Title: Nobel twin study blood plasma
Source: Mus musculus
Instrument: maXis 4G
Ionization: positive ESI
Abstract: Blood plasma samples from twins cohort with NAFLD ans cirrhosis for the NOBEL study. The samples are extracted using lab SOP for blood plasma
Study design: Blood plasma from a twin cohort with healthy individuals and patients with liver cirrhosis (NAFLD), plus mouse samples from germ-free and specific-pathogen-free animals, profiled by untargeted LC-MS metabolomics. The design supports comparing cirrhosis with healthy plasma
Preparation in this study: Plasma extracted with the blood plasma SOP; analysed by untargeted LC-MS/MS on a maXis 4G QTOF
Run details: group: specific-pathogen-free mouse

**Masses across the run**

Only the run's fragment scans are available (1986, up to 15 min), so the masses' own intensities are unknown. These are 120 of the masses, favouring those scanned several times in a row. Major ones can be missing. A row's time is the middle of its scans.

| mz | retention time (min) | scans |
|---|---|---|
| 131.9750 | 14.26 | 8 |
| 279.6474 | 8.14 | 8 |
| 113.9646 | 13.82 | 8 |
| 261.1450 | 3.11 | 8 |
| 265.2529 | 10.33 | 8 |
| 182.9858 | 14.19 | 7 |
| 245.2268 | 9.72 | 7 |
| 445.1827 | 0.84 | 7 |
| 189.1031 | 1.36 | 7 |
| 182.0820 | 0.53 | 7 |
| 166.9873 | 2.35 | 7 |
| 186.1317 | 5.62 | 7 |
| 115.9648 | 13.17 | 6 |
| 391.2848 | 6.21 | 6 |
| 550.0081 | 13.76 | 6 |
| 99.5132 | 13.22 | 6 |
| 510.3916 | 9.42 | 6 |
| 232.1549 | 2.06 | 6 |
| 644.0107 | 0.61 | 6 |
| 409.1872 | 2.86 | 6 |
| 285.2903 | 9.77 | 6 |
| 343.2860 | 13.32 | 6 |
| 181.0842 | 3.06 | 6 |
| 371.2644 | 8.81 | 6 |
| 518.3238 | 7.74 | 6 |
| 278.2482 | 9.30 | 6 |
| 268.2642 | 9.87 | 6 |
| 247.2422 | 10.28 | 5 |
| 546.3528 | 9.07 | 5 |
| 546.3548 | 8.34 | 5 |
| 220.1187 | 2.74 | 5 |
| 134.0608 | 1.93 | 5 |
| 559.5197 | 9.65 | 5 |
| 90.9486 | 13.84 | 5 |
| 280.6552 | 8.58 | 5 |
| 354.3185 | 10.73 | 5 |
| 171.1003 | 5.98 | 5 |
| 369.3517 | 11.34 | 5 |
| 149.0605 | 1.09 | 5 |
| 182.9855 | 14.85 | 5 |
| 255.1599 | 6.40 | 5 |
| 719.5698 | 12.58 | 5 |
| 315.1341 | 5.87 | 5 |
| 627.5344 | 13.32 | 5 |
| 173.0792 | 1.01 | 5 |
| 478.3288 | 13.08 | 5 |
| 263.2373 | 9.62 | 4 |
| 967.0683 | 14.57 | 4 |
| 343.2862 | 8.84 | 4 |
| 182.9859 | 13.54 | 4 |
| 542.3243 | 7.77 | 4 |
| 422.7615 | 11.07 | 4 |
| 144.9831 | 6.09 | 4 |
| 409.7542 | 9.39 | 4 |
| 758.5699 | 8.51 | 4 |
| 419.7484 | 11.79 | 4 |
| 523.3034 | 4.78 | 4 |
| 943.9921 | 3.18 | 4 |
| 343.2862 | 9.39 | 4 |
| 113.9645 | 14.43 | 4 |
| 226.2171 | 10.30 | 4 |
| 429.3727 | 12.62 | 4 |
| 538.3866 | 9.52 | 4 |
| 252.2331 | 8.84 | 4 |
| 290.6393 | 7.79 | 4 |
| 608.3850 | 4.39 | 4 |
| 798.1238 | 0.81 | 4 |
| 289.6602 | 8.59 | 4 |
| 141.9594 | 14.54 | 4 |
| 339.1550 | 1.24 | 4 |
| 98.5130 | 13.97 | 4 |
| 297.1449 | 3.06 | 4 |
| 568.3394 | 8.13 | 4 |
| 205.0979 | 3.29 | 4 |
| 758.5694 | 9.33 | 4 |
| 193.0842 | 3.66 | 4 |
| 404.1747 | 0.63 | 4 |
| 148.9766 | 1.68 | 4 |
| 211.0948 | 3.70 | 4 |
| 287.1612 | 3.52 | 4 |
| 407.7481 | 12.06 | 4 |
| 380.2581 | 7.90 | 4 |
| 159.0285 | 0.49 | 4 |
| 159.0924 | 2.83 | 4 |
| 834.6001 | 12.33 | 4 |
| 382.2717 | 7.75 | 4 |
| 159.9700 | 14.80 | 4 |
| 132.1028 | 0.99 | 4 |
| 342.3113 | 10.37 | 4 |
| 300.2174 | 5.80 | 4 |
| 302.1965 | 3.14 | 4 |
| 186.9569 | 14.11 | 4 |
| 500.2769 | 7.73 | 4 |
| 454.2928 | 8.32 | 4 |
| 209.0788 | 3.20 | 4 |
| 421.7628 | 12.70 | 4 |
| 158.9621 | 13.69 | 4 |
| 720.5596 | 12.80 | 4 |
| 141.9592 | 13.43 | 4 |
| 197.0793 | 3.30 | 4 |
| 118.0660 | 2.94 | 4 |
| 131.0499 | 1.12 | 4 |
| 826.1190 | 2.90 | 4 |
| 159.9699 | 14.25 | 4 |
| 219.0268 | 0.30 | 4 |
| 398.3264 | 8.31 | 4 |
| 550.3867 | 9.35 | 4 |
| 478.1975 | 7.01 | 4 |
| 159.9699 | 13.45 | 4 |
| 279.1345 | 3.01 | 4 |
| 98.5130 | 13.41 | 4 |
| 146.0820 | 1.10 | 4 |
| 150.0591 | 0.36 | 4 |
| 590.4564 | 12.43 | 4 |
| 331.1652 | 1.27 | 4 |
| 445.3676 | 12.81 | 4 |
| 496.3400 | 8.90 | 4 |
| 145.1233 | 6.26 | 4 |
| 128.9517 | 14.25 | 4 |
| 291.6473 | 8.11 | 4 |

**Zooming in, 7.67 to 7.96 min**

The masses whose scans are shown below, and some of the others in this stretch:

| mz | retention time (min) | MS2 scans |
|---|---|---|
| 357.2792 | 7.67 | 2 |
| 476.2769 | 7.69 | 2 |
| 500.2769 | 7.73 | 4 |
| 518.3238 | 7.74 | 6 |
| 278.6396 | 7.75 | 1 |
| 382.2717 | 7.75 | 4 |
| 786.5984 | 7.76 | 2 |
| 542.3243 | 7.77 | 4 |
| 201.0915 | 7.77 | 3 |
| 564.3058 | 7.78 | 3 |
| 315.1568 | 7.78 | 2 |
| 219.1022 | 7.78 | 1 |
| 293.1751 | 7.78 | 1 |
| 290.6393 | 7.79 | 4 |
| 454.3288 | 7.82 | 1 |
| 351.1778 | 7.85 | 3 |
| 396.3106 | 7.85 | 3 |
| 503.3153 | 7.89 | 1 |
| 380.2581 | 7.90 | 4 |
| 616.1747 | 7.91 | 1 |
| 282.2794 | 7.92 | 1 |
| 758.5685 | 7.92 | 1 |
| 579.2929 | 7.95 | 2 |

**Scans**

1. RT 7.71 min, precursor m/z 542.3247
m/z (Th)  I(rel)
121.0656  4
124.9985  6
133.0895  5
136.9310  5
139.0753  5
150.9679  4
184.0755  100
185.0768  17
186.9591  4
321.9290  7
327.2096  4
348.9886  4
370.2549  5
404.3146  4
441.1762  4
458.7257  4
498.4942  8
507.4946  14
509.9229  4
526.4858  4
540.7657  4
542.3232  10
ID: Ion formula C28H49NO7P+; adduct and structure open.

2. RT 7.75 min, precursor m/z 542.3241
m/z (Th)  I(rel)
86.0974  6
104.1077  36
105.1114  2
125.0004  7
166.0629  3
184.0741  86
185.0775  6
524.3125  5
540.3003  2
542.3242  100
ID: Lipid: LPC 20:5 (C28H48NO7P, [M+H]+). The chain is known only by its carbons and double bonds.

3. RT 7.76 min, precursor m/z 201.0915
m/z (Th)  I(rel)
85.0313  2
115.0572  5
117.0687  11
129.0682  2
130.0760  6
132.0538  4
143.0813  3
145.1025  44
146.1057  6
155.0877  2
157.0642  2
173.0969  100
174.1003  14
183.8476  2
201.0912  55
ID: Ion formula C13H13O2+; adduct and structure open. Another ion of the same compound would help confirm this.

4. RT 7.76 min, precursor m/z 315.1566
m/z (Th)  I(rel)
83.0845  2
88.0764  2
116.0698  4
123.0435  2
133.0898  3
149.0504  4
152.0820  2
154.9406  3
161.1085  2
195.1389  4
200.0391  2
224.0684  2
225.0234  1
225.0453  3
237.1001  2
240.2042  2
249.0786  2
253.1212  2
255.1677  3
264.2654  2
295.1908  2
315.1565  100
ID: Tentative composition C17H24NaO4+. Another ion of the same compound would help confirm this.

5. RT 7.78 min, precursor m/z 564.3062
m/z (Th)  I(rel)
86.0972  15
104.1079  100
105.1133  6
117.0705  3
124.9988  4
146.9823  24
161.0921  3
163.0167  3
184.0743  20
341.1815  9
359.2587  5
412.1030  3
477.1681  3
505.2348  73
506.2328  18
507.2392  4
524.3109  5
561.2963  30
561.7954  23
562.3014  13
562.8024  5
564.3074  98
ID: Comes out with scan 2, and the two masses fit one molecule, C28H48NO7P, as [M+H]+ there and [M+Na]+ here. Mass differences fit C3H9N to 505.2348. Tentatively the lipid LPC 20:5 (C28H48NO7P, [M+Na]+).

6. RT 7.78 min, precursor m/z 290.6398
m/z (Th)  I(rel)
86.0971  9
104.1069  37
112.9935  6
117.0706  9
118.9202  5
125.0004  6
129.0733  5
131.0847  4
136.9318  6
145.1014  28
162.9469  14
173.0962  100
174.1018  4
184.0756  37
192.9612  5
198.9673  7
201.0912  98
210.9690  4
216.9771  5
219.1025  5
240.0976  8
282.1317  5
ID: Small ions: 86.0971 C5H12N+.

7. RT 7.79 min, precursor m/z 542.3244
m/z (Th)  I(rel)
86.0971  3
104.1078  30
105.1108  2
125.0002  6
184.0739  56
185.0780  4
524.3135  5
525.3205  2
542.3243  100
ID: [M+H]+ of LPC 20:5, C28H48NO7P (rule-based lipid annotation). The chain is known only by its carbons and double bonds.

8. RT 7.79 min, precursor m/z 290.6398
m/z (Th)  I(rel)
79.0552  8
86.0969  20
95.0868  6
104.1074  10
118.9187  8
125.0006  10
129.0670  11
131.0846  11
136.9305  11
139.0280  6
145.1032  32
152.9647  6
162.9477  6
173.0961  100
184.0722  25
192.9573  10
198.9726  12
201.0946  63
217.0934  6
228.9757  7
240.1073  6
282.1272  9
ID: Small ions: 86.0969 C5H12N+, 79.0552 C6H7+.

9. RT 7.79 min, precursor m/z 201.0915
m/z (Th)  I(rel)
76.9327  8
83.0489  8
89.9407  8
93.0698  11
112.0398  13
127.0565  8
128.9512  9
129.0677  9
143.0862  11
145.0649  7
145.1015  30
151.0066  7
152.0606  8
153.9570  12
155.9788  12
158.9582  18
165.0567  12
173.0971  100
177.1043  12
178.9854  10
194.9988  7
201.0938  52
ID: Mass differences fit CO to 173.0971. Small ions: 145.1015 C11H13+, 143.0862 C11H11+, 93.0698 C7H9+. Ranked ion formulas (unconfirmed): C13H13O2+, score 0.76.

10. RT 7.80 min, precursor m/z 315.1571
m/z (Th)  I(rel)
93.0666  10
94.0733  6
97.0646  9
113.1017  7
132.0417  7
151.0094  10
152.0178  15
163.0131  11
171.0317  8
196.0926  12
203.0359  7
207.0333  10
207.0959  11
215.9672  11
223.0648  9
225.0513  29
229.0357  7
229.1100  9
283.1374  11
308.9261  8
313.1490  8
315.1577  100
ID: Tentative composition C17H24NaO4+. Another ion of the same compound would help confirm this. Much of the strong signal is not assigned to this ion.

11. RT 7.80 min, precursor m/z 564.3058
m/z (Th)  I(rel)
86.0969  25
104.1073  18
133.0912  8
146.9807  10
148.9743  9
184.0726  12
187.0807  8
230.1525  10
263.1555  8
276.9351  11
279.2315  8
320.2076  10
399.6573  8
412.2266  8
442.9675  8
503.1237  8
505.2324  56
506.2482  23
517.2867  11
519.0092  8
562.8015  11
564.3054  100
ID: Comes out with scan 2, and the two masses fit one molecule, C28H48NO7P, as [M+H]+ there and [M+Na]+ here. Without that clue: Small ions: 104.1073 C5H14NO+, 86.0969 C5H12N+. Commonly read as 104.1073 (choline), though other structures fit.

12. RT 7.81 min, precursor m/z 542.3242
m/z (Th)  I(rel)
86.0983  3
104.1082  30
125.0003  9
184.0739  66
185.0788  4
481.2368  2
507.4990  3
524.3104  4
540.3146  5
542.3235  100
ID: Fragments are those of a lysophosphatidylcholine. Mass fits LPC 20:5, C28H48NO7P, as [M+H]+. The chain is known only by its carbons and double bonds.

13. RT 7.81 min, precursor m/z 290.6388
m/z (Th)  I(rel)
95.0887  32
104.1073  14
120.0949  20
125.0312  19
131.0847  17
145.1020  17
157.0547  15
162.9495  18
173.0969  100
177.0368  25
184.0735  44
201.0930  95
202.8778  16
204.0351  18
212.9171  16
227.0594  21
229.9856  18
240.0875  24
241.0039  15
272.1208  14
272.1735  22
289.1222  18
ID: No annotation.

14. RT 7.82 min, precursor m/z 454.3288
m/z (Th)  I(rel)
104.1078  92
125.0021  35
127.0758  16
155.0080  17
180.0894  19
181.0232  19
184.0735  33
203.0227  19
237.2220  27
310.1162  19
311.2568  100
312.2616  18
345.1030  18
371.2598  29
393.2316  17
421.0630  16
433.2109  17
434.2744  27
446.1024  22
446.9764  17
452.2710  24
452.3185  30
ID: Small ions: 104.1078 C5H14NO+. Commonly read as 104.1078 (choline), though other structures fit.

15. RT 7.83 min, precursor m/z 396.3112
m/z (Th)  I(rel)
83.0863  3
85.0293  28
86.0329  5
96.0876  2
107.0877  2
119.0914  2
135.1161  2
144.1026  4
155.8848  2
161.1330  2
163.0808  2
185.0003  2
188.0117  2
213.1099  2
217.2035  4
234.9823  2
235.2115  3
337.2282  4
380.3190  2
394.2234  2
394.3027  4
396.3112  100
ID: Tentative composition C23H42NO4+. Class: Fatty Acyls.

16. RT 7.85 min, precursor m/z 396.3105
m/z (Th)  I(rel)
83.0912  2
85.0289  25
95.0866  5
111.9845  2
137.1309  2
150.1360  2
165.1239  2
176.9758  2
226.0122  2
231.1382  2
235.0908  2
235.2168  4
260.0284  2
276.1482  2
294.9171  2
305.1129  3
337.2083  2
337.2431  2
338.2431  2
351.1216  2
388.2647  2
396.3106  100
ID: Ion formula C23H42NO4+; adduct and structure open. Class: Fatty Acyls.

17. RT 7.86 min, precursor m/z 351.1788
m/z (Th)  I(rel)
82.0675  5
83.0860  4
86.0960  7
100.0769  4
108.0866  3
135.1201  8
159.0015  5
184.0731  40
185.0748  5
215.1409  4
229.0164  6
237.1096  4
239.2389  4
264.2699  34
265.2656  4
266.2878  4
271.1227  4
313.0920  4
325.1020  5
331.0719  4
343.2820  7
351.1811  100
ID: Small ions: 100.0769 C5H10NO+, 86.0960 C5H12N+, 83.0860 C6H11+.

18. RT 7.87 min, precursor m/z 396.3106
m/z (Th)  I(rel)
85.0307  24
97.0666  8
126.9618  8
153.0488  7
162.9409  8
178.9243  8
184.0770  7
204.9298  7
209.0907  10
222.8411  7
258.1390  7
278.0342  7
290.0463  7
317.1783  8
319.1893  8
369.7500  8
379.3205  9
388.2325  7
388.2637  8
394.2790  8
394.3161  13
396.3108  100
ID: Tentative composition C23H42NO4+. This scan alone may not settle the call.

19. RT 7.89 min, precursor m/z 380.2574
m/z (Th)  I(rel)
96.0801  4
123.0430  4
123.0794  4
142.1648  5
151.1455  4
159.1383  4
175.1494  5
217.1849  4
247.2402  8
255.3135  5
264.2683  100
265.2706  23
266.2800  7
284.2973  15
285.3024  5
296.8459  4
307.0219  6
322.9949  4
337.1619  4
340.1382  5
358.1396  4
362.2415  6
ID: Tentative composition C18H39NO5P+.

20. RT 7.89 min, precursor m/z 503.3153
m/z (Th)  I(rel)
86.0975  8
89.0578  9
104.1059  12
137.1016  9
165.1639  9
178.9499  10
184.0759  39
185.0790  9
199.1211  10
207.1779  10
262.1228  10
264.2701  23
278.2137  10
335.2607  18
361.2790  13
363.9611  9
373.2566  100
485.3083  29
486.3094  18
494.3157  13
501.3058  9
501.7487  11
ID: Mass differences fit H2O to 485.3083. Small ions: 165.1639 C12H21+, 86.0975 C5H12N+.

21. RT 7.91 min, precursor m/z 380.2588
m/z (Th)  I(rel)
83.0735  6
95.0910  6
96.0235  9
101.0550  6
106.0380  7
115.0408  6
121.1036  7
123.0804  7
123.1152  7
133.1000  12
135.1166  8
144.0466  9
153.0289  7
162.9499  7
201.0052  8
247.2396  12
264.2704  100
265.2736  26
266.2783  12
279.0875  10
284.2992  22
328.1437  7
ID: Not annotated.

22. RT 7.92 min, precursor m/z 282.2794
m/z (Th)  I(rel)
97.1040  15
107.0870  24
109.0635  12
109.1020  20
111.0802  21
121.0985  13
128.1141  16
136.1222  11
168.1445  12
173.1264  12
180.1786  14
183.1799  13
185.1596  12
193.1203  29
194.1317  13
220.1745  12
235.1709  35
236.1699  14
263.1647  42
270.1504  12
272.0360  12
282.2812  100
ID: Tentative composition C18H36NO+. Much of the strong signal is not assigned to this ion.

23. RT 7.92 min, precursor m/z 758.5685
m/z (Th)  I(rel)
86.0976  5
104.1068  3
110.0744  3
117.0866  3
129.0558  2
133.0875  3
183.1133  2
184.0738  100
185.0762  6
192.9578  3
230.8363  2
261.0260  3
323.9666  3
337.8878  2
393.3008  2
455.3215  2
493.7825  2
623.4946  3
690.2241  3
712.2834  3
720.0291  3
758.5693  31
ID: PC 34:2, C42H80NO8P, [M+H]+; phosphatidylcholine by its class-specific fragments. Sum composition; the individual chains are not resolved.

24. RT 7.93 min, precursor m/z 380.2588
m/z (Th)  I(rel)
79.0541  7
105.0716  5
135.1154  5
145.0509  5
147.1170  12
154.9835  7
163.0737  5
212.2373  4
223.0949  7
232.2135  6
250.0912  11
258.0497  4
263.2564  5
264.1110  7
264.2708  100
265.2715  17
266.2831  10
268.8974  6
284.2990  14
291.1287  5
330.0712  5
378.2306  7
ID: Small ions: 147.1170 C11H15+, 79.0541 C6H7+.

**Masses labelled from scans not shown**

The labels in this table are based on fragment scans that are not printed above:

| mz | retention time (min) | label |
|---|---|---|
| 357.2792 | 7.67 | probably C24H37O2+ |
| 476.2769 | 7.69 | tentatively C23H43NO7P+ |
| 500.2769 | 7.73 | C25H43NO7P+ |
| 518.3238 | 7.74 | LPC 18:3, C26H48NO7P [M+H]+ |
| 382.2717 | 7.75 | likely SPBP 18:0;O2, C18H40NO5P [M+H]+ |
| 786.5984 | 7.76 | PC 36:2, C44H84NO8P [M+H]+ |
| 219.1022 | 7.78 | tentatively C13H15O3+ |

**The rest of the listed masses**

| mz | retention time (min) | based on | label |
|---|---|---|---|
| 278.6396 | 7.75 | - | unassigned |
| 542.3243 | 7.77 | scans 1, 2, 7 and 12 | LPC 20:5, C28H48NO7P [M+H]+ |
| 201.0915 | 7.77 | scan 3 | probably C13H13O2+ |
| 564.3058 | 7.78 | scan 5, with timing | probably [M+Na]+ of the molecule that gives 542.3243 (LPC 20:5) |
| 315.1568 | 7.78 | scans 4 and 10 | tentatively C17H24NaO4+ |
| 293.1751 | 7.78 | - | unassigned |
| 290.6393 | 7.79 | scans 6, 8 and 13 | unassigned |
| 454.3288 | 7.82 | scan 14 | unassigned |
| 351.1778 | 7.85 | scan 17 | unassigned |
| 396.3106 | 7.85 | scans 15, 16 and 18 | tentatively C23H42NO4+ |
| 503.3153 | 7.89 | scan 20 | unassigned |
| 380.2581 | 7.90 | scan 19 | tentatively C18H39NO5P+ |
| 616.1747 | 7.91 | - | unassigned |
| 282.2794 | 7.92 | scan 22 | tentatively C18H36NO+ (the spectrum may be mixed) |
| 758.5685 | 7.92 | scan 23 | PC 34:2, C42H80NO8P [M+H]+ |
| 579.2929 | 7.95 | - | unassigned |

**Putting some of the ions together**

- At 7.77 min, 2 masses probably come from one molecule, LPC 20:5 (C28H48NO7P): 542.3243 [M+H]+ and 564.3058 [M+Na]+.